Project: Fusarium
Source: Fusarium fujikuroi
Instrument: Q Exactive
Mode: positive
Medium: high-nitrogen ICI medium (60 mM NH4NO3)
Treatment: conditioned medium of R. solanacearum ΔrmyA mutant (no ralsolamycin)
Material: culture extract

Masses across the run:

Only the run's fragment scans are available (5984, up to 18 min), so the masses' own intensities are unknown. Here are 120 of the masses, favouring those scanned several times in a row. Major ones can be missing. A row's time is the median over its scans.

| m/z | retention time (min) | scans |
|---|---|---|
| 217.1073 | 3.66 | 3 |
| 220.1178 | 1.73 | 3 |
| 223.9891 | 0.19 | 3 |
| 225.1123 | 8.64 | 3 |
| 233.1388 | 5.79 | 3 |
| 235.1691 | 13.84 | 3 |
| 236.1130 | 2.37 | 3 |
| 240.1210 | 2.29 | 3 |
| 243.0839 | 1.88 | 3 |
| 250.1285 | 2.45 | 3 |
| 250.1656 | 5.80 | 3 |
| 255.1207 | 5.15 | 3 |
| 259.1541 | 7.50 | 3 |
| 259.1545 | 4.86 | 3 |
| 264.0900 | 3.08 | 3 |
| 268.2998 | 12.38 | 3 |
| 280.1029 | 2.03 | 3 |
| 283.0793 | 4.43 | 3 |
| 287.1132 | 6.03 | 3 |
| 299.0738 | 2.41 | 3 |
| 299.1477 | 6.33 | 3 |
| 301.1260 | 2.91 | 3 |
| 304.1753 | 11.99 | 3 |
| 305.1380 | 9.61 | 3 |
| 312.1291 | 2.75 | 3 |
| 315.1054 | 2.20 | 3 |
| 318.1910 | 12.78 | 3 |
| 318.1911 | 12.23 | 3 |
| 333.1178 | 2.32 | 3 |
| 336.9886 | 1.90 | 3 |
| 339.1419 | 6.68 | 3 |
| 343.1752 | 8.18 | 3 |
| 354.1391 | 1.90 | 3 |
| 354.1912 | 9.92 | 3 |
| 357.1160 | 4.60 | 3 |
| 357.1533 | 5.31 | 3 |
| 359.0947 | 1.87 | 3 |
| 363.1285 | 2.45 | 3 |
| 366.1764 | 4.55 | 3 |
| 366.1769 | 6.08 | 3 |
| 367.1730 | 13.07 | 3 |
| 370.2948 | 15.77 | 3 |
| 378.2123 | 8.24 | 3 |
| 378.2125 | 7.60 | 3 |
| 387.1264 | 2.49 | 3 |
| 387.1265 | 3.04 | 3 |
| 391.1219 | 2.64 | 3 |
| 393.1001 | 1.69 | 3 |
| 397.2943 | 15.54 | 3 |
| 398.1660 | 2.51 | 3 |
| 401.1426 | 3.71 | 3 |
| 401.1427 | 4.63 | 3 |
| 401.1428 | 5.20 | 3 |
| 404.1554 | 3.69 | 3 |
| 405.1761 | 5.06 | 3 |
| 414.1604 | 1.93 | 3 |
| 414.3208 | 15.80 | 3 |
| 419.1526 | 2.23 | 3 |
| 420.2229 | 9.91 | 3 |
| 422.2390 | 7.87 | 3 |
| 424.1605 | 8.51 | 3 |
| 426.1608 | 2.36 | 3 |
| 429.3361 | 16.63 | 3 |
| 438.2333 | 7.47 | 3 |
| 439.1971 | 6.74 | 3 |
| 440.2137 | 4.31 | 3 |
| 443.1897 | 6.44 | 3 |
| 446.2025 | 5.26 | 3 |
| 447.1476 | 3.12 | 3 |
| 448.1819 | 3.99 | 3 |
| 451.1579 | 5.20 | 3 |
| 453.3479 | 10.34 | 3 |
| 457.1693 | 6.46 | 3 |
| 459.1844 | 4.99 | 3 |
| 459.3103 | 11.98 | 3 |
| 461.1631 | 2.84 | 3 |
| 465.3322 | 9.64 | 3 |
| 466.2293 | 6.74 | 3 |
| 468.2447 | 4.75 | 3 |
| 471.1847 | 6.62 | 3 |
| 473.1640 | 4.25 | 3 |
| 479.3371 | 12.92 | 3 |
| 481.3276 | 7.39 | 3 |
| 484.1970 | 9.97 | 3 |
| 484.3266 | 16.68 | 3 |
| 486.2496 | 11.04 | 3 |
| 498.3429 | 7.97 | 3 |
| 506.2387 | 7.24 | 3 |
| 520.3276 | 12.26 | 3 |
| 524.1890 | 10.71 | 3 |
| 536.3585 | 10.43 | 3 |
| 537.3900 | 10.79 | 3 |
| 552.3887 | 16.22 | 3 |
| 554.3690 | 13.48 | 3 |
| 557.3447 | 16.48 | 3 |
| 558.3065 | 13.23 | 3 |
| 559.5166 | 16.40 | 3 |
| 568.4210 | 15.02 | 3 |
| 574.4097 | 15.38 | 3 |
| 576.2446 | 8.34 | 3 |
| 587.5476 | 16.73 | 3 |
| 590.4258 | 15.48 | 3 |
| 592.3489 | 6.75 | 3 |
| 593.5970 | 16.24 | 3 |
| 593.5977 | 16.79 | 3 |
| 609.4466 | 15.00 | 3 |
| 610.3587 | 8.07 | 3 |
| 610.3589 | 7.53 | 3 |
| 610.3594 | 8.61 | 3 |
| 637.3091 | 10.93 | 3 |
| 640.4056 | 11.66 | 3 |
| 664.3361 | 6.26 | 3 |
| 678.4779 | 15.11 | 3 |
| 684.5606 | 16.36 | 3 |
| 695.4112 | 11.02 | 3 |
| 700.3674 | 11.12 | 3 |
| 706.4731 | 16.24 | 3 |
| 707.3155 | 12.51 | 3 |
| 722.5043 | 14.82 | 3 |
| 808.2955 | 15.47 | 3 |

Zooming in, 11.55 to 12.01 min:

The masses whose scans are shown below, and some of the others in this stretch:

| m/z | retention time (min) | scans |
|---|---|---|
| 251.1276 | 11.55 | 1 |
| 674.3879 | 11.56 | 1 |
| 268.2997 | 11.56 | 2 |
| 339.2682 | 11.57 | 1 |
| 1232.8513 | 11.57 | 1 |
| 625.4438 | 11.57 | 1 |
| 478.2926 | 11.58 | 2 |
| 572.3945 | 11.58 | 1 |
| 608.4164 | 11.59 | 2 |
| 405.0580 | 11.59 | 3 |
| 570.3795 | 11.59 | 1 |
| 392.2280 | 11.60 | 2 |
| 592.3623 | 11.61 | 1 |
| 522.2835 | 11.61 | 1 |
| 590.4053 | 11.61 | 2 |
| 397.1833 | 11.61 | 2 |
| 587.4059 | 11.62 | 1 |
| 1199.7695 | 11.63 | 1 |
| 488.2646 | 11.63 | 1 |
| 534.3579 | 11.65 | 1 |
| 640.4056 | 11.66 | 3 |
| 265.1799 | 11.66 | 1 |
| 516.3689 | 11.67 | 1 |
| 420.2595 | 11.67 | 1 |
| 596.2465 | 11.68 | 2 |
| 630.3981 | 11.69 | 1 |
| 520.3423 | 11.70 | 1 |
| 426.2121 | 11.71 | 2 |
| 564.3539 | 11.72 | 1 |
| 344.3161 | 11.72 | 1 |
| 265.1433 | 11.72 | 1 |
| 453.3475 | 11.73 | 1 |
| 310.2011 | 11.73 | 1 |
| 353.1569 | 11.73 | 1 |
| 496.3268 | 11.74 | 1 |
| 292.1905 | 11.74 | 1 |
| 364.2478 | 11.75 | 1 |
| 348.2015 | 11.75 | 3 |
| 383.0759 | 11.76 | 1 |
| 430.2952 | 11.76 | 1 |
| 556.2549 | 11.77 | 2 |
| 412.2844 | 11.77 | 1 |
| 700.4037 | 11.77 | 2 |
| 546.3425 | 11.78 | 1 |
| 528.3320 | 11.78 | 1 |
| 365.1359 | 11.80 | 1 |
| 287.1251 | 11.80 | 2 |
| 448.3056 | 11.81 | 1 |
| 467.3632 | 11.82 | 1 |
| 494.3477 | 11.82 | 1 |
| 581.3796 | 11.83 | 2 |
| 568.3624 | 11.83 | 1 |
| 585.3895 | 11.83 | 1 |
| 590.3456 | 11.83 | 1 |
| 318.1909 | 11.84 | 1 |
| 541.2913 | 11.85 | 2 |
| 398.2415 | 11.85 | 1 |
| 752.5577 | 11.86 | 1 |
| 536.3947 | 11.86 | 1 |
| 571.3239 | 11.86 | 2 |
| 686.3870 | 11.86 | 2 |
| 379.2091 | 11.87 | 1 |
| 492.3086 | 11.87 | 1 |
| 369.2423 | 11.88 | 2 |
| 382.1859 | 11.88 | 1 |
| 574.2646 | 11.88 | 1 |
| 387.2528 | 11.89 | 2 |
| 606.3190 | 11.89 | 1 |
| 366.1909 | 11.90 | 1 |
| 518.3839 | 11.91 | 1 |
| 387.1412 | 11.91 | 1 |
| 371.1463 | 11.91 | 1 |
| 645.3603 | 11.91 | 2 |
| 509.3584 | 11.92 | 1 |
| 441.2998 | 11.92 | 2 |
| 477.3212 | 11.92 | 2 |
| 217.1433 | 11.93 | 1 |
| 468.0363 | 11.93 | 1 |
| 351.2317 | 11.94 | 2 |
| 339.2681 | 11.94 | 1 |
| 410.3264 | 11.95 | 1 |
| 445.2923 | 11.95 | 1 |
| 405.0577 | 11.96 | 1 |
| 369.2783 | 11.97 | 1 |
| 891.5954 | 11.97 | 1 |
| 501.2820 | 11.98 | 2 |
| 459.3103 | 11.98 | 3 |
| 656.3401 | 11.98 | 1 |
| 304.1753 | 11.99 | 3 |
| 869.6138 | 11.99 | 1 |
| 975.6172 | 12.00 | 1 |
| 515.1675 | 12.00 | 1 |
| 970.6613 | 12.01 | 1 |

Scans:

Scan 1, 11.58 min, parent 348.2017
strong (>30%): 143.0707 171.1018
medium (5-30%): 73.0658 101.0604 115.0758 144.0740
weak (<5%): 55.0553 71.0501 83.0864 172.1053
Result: C16H30NO7+; most likely C16H26O7 as [M+NH4]+. No structure assigned.
Fragment ions:
- 73.0658 C4H9O+
- 101.0604 C5H9O2+
- 115.0758 C6H11O2+
- 171.1018 C9H15O3+

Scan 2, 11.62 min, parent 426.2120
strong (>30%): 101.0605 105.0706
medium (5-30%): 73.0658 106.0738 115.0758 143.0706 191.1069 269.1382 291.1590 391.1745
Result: Candidate ion formulas, none certain: C21H32NO8+ 0.61. The first would be C21H28O8 as [M+NH4]+. Under C21H32NO8+: assigned product ions: 391.1745 C21H27O7+, 291.1590 C17H23O4+, 269.1382 C14H21O5+, 191.1069 C12H15O2+, 115.0758 C6H11O2+, 105.0706 C8H9+, 101.0605 C5H9O2+, 73.0658 C4H9O+. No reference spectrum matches.

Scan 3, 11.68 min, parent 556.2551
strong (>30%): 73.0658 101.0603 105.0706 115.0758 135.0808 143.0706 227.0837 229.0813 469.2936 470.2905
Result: Fragments with one fitting formula: 105.0706 C8H9+, 73.0658 C4H9O+. No confident formula. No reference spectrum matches.

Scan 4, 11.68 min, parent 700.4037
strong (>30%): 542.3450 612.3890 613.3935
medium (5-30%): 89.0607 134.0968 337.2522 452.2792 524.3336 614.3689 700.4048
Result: Fragments with one fitting formula: 134.0968 C9H12N+, 89.0607 C4H9O2+. Candidate ion formulas, none certain: C32H63NO13P+ 0.14. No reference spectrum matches.

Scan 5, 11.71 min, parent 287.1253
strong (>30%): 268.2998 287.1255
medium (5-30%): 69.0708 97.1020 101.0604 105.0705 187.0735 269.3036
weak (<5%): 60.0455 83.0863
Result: Tentative composition C15H20NaO4+. Much of the strong signal is not assigned to this ion.

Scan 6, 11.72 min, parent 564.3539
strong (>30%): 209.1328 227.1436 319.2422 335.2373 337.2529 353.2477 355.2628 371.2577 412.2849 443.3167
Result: C31H50NO8+; most likely C31H49NO8 as [M+H]+. No structure assigned.
Ranked candidates for C31H49NO8 [M+H]+:
- CC(=O)CCC(=O)OC1CCC2(C)C(C1)CC(O)C1C2CC(O)C2(C)C(C(C)CCC(=O)NCC(=O)O)CCC12 (in silico) (0.12)
- CC(=O)CCC(=O)OC1CC2C(C(O)CC3CC(O)CCC32C)C2CCC(C(C)CCC(=O)NCC(=O)O)C12C (in silico) (0.03)
- other (0.85)
Fragment ions:
- 209.1328 C16H17+
- 227.1436 C16H19O+
- 337.2529 C24H33O+
- 353.2477 C24H33O2+
- 355.2628 C24H35O2+
- 371.2577 C24H35O3+
- 412.2849 C26H38NO3+
- 443.3167 C28H43O4+

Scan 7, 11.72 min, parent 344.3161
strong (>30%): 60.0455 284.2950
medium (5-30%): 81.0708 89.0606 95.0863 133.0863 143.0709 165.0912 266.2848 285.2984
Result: Tentatively the lipid Cer 20:0;O2 (C20H41NO3, [M+H]+).
Fragment ions:
- 60.0455 C2H6NO+
- 81.0708 C6H9+
- 95.0863 C7H11+
- 266.2848 C18H36N+
- 284.2950 C18H38NO+

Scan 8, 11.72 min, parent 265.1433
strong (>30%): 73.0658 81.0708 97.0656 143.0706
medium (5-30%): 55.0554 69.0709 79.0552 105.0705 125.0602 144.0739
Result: C15H21O4+; most likely C15H20O4 as [M+H]+. No structure assigned.
Fragment ions:
- 55.0554 C4H7+
- 69.0709 C5H9+
- 73.0658 C4H9O+
- 79.0552 C6H7+
- 81.0708 C6H9+
- 97.0656 C6H9O+
- 105.0705 C8H9+
- 125.0602 C7H9O2+

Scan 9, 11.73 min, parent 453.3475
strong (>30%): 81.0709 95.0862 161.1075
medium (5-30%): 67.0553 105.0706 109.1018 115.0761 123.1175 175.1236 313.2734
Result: Fragments with one fitting formula: 161.1075 C10H13N2+, 123.1175 C9H15+, 115.0761 C6H11O2+, 109.1018 C8H13+, 105.0706 C8H9+, 95.0862 C7H11+, 81.0709 C6H9+, 67.0553 C5H7+. No confident formula. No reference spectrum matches.

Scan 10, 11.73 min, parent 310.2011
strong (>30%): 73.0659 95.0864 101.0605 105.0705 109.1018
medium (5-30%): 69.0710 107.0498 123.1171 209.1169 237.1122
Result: C17H28NO4+; most likely C17H24O4 as [M+NH4]+. No structure assigned.
Fragment ions:
- 69.0710 C5H9+
- 73.0659 C4H9O+
- 95.0864 C7H11+
- 101.0605 C5H9O2+
- 105.0705 C8H9+
- 107.0498 C7H7O+
- 109.1018 C8H13+
- 123.1171 C9H15+
- 209.1169 C12H17O3+
- 237.1122 C13H17O4+

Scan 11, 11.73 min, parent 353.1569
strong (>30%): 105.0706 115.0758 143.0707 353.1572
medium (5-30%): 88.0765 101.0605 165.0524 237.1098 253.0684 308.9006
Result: C16H26NaO7+; most likely C16H26O7 as [M+Na]+. No structure assigned.
Fragment ions:
- 101.0605 C5H9O2+
- 105.0706 C8H9+
- 115.0758 C6H11O2+
- 165.0524 C7H10NaO3+
- 237.1098 C11H18NaO4+
- 253.0684 C10H14NaO6+
- 353.1572 C16H26NaO7+ (precursor)

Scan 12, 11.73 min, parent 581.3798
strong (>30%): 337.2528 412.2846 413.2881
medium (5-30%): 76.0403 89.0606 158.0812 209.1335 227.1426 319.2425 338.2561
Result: Tentative composition C31H53N2O8+. This ion alone may not settle the call.
Fragment ions:
- 76.0403 C2H6NO2+
- 158.0812 C7H12NO3+
- 209.1335 C16H17+
- 227.1426 C16H19O+
- 319.2425 C24H31+
- 412.2846 C23H40O6+•

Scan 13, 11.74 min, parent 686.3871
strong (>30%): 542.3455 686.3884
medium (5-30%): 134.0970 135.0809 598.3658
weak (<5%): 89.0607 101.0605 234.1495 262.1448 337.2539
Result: Fragments with one fitting formula: 134.0970 C9H12N+, 101.0605 C5H9O2+, 89.0607 C4H9O2+. No confident formula. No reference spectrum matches.

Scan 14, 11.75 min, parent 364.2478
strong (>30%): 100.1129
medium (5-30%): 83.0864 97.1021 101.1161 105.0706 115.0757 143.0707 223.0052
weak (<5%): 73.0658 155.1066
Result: Candidate ion formulas, none certain: C21H34NO4+ 0.79. Under C21H34NO4+: fragment formulas: 155.1066 C9H15O2+, 115.0757 C6H11O2+, 105.0706 C8H9+, 100.1129 C6H14N+, 97.1021 C7H13+, 83.0864 C6H11+, 73.0658 C4H9O+. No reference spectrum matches.

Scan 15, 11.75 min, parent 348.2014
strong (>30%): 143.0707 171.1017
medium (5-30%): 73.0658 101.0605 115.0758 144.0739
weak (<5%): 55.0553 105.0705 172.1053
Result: C16H30NO7+; most likely C16H26O7 as [M+NH4]+. No structure assigned.
Fragment ions:
- 73.0658 C4H9O+
- 101.0605 C5H9O2+
- 115.0758 C6H11O2+
- 171.1017 C9H15O3+

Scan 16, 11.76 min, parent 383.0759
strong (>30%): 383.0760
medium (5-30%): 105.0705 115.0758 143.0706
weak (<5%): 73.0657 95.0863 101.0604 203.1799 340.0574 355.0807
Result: Candidate ion formulas, none certain: C20H15O8+ 0.83. Under C20H15O8+: assigned ions: 355.0807 C19H15O7+, 105.0705 C8H9+. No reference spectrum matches.

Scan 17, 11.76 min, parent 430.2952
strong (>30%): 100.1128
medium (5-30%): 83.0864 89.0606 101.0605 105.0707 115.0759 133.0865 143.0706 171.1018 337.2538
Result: Tentatively glycocholic acid, CC(CCC(=O)NCC(=O)O)C1CCC2C3C(O)CC4CC(O)CCC4(C)C3CC(O)C12C or a related isomer (C26H43NO6, [M+H-2H2O]+). Class: Steroids and steroid derivatives.
Fragment ions:
- 83.0864 C6H11+
- 100.1128 C6H14N+
- 101.0605 C5H9O2+
- 105.0707 C8H9+
- 115.0759 C6H11O2+
- 171.1018 C9H15O3+
- 337.2538 C24H33O+

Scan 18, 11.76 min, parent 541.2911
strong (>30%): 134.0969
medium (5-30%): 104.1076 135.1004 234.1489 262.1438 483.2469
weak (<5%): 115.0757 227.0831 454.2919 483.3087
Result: Fragments with one fitting formula: 134.0969 C9H12N+, 104.1076 C5H14NO+. No confident formula. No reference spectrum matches.

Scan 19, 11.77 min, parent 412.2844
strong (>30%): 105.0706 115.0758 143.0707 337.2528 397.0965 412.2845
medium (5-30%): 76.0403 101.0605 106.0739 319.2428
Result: C26H38NO3+; most likely C26H41NO5 as [M+H-2H2O]+. No structure assigned.
Fragment ions:
- 76.0403 C2H6NO2+
- 101.0605 C5H9O2+
- 105.0706 C8H9+
- 115.0758 C6H11O2+
- 319.2428 C24H31+
- 337.2528 C24H33O+
- 412.2845 C26H38NO3+ (precursor)

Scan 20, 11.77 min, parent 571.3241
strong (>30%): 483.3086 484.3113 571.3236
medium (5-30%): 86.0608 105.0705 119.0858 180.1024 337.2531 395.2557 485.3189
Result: Fragments with one fitting formula: 119.0858 C9H11+, 105.0705 C8H9+, 86.0608 C4H8NO+. No confident formula. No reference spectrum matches.

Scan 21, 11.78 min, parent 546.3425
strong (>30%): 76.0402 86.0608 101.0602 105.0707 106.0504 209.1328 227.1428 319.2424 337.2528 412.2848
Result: Tentative composition C31H48NO7+.
Fragment ions:
- 76.0402 C2H6NO2+
- 86.0608 C4H8NO+
- 101.0602 C5H9O2+
- 105.0707 C8H9+
- 106.0504 C3H8NO3+
- 209.1328 C16H17+
- 227.1428 C16H19O+
- 319.2424 C24H31+
- 337.2528 C24H33O+
- 412.2848 C26H38NO3+

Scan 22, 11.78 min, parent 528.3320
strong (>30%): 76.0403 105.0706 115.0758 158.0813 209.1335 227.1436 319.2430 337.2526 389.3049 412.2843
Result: Tentative composition C31H46NO6+.
Fragment ions:
- 76.0403 C2H6NO2+
- 105.0706 C8H9+
- 115.0758 C6H11O2+
- 158.0813 C7H12NO3+
- 209.1335 C16H17+
- 227.1436 C16H19O+
- 319.2430 C24H31+
- 337.2526 C24H33O+
- 389.3049 C25H41O3+
- 412.2843 C26H38NO3+

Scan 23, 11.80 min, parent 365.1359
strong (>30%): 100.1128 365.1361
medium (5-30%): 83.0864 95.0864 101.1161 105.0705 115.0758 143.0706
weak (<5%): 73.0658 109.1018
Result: Tentative composition C20H22NaO5+. This ion alone may not settle the call. Much of the strong signal is not assigned to this ion.

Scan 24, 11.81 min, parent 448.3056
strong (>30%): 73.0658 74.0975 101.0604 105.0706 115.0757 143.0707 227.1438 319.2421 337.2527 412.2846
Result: Tentatively glycocholic acid, CC(CCC(=O)NCC(=O)O)C1CCC2C3C(O)CC4CC(O)CCC4(C)C3CC(O)C12C or a related isomer (C26H43NO6, [M+H-H2O]+).
Fragment ions:
- 73.0658 C4H9O+
- 74.0975 C4H12N+
- 101.0604 C5H9O2+
- 105.0706 C8H9+
- 115.0757 C6H11O2+
- 227.1438 C16H19O+
- 319.2421 C24H31+
- 337.2527 C24H33O+
- 412.2846 C26H38NO3+

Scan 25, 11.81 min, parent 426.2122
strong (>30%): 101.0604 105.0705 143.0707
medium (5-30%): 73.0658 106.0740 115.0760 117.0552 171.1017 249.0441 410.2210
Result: Candidate ion formulas, none certain: C21H32NO8+ 0.62. Under C21H32NO8+: peaks explained: 171.1017 C9H15O3+, 117.0552 C5H9O3+, 115.0760 C6H11O2+, 105.0705 C8H9+, 101.0604 C5H9O2+, 73.0658 C4H9O+. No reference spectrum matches.

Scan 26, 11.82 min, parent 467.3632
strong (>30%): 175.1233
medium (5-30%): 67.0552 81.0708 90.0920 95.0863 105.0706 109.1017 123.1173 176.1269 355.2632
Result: Fragments with one fitting formula: 123.1173 C9H15+, 109.1017 C8H13+, 105.0706 C8H9+, 95.0863 C7H11+, 90.0920 C4H12NO+, 81.0708 C6H9+, 67.0552 C5H7+. Candidate ion formulas, none certain: C30H47N2O2+ 0.45. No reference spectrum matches.

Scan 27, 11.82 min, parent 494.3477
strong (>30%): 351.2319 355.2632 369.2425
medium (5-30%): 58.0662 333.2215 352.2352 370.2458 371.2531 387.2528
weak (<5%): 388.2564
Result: Tentative composition C28H48NO6+. This ion alone may not settle the call. Much of the strong signal is not assigned to this ion.

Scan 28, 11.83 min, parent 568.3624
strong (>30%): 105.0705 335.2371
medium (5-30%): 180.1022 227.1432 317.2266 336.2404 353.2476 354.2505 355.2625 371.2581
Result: Fragments with one fitting formula: 105.0705 C8H9+. No confident formula. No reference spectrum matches.

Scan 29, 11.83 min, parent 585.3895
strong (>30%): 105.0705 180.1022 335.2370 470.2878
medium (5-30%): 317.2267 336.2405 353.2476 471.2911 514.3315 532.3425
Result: Tentative composition C34H53N2O6+.
Fragment ions:
- 105.0705 C8H9+
- 180.1022 C10H14NO2+
- 317.2267 C24H29+
- 335.2370 C24H31O+
- 353.2476 C24H33O2+
- 514.3315 C34H44NO3+
- 532.3425 C34H46NO4+

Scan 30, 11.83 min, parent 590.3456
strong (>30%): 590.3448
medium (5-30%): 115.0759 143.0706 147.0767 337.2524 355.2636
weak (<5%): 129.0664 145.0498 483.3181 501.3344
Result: Fragments with one fitting formula: 147.0767 C5H11N2O3+, 129.0664 C5H9N2O2+. No confident formula. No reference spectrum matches.

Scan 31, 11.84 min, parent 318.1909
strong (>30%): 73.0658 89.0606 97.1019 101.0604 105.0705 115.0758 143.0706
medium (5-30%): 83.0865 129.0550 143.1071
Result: C15H28NO6+; most likely C15H24O6 as [M+NH4]+. No structure assigned.
Fragment ions:
- 73.0658 C4H9O+
- 83.0865 C6H11+
- 89.0606 C4H9O2+
- 97.1019 C7H13+
- 101.0604 C5H9O2+
- 105.0705 C8H9+
- 115.0758 C6H11O2+
- 129.0550 C6H9O3+
- 143.1071 C8H15O2+

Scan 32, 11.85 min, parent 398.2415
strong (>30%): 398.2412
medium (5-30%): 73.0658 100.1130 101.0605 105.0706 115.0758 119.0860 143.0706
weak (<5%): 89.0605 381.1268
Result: C21H33N3NaO3+; most likely C21H33N3O3 as [M+Na]+. No structure assigned. This ion alone may not settle the call.
Fragment ions:
- 73.0658 C4H9O+
- 100.1130 C6H14N+
- 101.0605 C5H9O2+
- 105.0706 C8H9+
- 115.0758 C6H11O2+
- 119.0860 C9H11+
- 398.2412 C21H33N3NaO3+ (precursor)

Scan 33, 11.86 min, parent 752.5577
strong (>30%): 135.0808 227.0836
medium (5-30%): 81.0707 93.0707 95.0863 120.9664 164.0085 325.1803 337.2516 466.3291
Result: Likely the lipid PE O-36:2 (C41H80NO7P, [M+Na]+). This ion alone may not settle the call.
Fragment ions:
- 81.0707 C6H9+
- 93.0707 C7H9+
- 95.0863 C7H11+
- 135.0808 C9H11O+
- 164.0085 C2H8NNaO4P+
- 466.3291 C23H49NO6P+

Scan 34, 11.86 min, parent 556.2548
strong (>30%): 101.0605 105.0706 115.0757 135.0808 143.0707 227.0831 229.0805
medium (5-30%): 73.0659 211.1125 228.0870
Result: Fragments with one fitting formula: 105.0706 C8H9+, 101.0605 C5H9O2+, 73.0659 C4H9O+. No confident formula. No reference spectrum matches.

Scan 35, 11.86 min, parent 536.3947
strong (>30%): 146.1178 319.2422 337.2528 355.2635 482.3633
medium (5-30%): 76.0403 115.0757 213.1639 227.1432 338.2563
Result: Composition C31H54NO6+; not identified further. Class: Steroids and steroid derivatives.
Fragment ions:
- 76.0403 C2H6NO2+
- 115.0757 C6H11O2+
- 146.1178 C7H16NO2+
- 213.1639 C16H21+
- 227.1432 C16H19O+
- 482.3633 C31H48NO3+

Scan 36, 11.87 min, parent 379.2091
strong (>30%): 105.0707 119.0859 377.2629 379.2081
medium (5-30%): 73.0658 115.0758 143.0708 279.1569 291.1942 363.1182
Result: Fragments with one fitting formula: 119.0859 C9H11+, 105.0707 C8H9+, 73.0658 C4H9O+. No confident formula. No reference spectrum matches.

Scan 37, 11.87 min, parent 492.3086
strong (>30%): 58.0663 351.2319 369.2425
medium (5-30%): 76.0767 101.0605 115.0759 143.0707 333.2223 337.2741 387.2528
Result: Fragments with one fitting formula: 101.0605 C5H9O2+, 76.0767 C3H10NO+, 58.0663 C3H8N+. Candidate ion formulas, none certain: C24H47NO7P+ 0.37; C31H42NO4+ 0.15. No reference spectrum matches.

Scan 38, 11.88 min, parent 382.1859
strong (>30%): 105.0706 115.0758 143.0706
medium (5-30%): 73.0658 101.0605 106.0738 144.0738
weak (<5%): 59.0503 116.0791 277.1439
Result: Tentative composition C19H28NO7+.
Fragment ions:
- 73.0658 C4H9O+
- 101.0605 C5H9O2+
- 105.0706 C8H9+
- 115.0758 C6H11O2+

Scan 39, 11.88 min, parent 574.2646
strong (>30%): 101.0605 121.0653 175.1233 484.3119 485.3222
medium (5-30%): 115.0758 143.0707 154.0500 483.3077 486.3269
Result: Fragments with one fitting formula: 101.0605 C5H9O2+. No confident formula. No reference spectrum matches.

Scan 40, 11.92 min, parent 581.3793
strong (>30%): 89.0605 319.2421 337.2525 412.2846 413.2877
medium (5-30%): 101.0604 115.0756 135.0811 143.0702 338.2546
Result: Tentative composition C31H53N2O8+. This ion alone may not settle the call.
Fragment ions:
- 101.0604 C5H9O2+
- 115.0756 C6H11O2+
- 135.0811 C9H11O+
- 319.2421 C24H31+
- 412.2846 C23H40O6+•

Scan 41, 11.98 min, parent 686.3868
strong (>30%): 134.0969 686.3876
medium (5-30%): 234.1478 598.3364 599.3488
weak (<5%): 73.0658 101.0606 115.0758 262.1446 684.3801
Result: Fragments with one fitting formula: 134.0969 C9H12N+, 101.0606 C5H9O2+, 73.0658 C4H9O+. No confident formula. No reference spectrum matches.

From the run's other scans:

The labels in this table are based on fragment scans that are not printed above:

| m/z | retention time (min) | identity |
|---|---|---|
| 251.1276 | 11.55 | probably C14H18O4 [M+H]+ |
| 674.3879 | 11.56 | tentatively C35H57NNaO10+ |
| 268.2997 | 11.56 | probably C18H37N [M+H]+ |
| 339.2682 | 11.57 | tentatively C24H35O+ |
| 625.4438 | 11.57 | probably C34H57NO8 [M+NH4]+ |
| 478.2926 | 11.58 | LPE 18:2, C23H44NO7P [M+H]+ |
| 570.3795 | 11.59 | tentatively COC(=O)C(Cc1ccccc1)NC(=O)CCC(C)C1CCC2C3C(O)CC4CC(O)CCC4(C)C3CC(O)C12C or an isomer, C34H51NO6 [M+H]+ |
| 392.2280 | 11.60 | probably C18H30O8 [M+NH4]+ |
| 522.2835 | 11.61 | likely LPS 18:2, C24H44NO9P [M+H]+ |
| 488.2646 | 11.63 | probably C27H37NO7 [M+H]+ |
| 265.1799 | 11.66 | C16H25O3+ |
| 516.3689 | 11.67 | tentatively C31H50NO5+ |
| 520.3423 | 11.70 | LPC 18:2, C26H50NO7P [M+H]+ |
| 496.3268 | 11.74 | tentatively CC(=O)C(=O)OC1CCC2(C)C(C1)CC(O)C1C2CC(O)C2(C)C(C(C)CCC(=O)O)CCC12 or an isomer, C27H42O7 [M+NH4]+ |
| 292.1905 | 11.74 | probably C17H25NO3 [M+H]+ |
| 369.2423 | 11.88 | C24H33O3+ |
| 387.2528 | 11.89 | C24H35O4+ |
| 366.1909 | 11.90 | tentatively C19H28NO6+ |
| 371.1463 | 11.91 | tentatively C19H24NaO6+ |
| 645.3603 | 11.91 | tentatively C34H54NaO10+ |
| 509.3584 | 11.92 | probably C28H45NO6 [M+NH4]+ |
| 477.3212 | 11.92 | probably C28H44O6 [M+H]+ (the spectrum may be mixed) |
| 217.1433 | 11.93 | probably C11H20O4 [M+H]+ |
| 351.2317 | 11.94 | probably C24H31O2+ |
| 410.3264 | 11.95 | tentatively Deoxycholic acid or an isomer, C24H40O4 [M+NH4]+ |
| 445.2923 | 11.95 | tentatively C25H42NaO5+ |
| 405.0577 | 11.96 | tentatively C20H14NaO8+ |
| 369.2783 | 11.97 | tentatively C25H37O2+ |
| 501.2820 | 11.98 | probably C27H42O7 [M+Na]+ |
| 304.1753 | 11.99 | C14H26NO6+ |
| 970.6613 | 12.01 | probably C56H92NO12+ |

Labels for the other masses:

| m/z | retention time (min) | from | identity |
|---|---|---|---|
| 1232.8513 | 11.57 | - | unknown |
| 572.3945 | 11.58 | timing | probably [M+H-2H2O]+ of the molecule that gives 625.4438 (C34H57NO8) |
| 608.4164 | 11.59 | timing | probably [M+H]+ of the molecule that gives 625.4438 (C34H57NO8) |
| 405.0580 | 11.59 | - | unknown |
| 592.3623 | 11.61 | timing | probably [M+Na]+ of the molecule that gives 570.3795 (C34H51NO6) |
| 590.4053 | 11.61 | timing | probably [M+H-H2O]+ of the molecule that gives 625.4438 (C34H57NO8) |
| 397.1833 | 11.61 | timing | probably [M+Na]+ of the molecule that gives 392.2280 (C18H30O8) |
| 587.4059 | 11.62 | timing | probably [M+NH4]+ of the molecule that gives 570.3795 (C34H51NO6) |
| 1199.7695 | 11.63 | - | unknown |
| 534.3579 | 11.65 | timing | probably [M+H-2H2O]+ of the molecule that gives 570.3795 (C34H51NO6) |
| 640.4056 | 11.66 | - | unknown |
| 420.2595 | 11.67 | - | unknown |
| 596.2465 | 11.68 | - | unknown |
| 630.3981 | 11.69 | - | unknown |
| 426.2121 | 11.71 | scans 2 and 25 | unknown |
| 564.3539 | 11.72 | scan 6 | probably C31H49NO8 [M+H]+ |
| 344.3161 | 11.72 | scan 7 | tentatively Cer 20:0;O2, C20H41NO3 [M+H]+ |
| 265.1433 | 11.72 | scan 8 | probably C15H20O4 [M+H]+ |
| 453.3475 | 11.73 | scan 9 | unknown |
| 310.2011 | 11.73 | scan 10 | probably C17H24O4 [M+NH4]+ |
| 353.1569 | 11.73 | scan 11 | probably C16H26O7 [M+Na]+ |
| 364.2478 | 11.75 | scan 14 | unknown |
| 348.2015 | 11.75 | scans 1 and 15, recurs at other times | probably C16H26O7 [M+NH4]+ (perhaps background, or a peak's tail) |
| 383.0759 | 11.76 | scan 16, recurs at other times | unknown (perhaps background, or a peak's tail) |
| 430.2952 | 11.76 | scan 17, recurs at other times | tentatively glycocholic acid or an isomer, C26H43NO6 [M+H-2H2O]+ (perhaps background, or a peak's tail) |
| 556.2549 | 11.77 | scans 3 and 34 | unknown |
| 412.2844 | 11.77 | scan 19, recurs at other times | probably C26H41NO5 [M+H-2H2O]+ (perhaps background, or a peak's tail) |
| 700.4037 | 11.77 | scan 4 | unknown |
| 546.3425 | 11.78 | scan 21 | tentatively C31H48NO7+ |
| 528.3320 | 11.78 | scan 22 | tentatively C31H46NO6+ |
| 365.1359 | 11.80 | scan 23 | tentatively C20H22NaO5+ (the spectrum may be mixed) |
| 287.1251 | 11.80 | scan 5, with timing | probably [M+Na]+ of the molecule that gives 265.1433 (C15H20O4) |
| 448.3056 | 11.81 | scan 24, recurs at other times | tentatively glycocholic acid or an isomer, C26H43NO6 [M+H-H2O]+ (perhaps background, or a peak's tail) |
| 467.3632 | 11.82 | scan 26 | unknown |
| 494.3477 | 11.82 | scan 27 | tentatively C28H48NO6+ (the spectrum may be mixed) |
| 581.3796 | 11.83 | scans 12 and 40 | tentatively C31H53N2O8+ |
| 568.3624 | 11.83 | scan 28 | unknown |
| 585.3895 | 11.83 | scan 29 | tentatively C34H53N2O6+ |
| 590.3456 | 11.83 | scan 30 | unknown |
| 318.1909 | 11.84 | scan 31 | probably C15H24O6 [M+NH4]+ |
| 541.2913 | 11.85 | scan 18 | unknown |
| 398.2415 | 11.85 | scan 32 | probably C21H33N3O3 [M+Na]+ |
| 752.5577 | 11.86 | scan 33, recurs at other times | likely PE O-36:2, C41H80NO7P [M+Na]+ (perhaps background, or a peak's tail) |
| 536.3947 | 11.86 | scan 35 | C31H54NO6+ |
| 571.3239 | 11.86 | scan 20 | unknown |
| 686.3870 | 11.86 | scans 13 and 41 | unknown |
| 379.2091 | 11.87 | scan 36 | unknown |
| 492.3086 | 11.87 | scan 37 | unknown |
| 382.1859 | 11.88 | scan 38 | tentatively C19H28NO7+ |
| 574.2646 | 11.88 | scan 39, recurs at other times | unknown (perhaps background, or a peak's tail) |
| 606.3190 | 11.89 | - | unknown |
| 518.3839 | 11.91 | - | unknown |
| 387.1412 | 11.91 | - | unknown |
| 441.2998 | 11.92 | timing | probably [M+H-2H2O]+ of the molecule that gives 477.3212 (C28H44O6) |
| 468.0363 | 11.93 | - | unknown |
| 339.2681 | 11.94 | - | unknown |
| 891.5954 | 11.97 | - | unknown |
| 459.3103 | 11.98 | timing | probably [M+H-H2O]+ of the molecule that gives 477.3212 (C28H44O6) |
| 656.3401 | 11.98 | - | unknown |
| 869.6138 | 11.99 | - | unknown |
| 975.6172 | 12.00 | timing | probably [2M+Na]+ of the molecule that gives 477.3212 (C28H44O6) |
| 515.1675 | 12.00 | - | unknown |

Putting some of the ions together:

- At 11.57 min, 4 masses probably come from one molecule, C34H57NO8: 625.4438 [M+NH4]+, 608.4164 [M+H]+, 590.4053 [M+H-H2O]+ and 572.3945 [M+H-2H2O]+.
- At 11.59 min, 4 masses probably come from one molecule, tentatively COC(=O)C(Cc1ccccc1)NC(=O)CCC(C)C1CCC2C3C(O)CC4CC(O)CCC4(C)C3CC(O)C12C or an isomer (C34H51NO6): 570.3795 [M+H]+, 592.3623 [M+Na]+, 587.4059 [M+NH4]+ and 534.3579 [M+H-2H2O]+.
- At 11.60 min, 2 masses probably come from one molecule, C18H30O8: 392.2280 [M+NH4]+ and 397.1833 [M+Na]+.
- At 11.72 min, 2 masses probably come from one molecule, C15H20O4: 265.1433 [M+H]+ and 287.1251 [M+Na]+.
- At 11.92 min, 4 masses probably come from one molecule, C28H44O6: 477.3212 [M+H]+, 459.3103 [M+H-H2O]+, 441.2998 [M+H-2H2O]+ and 975.6172 [2M+Na]+.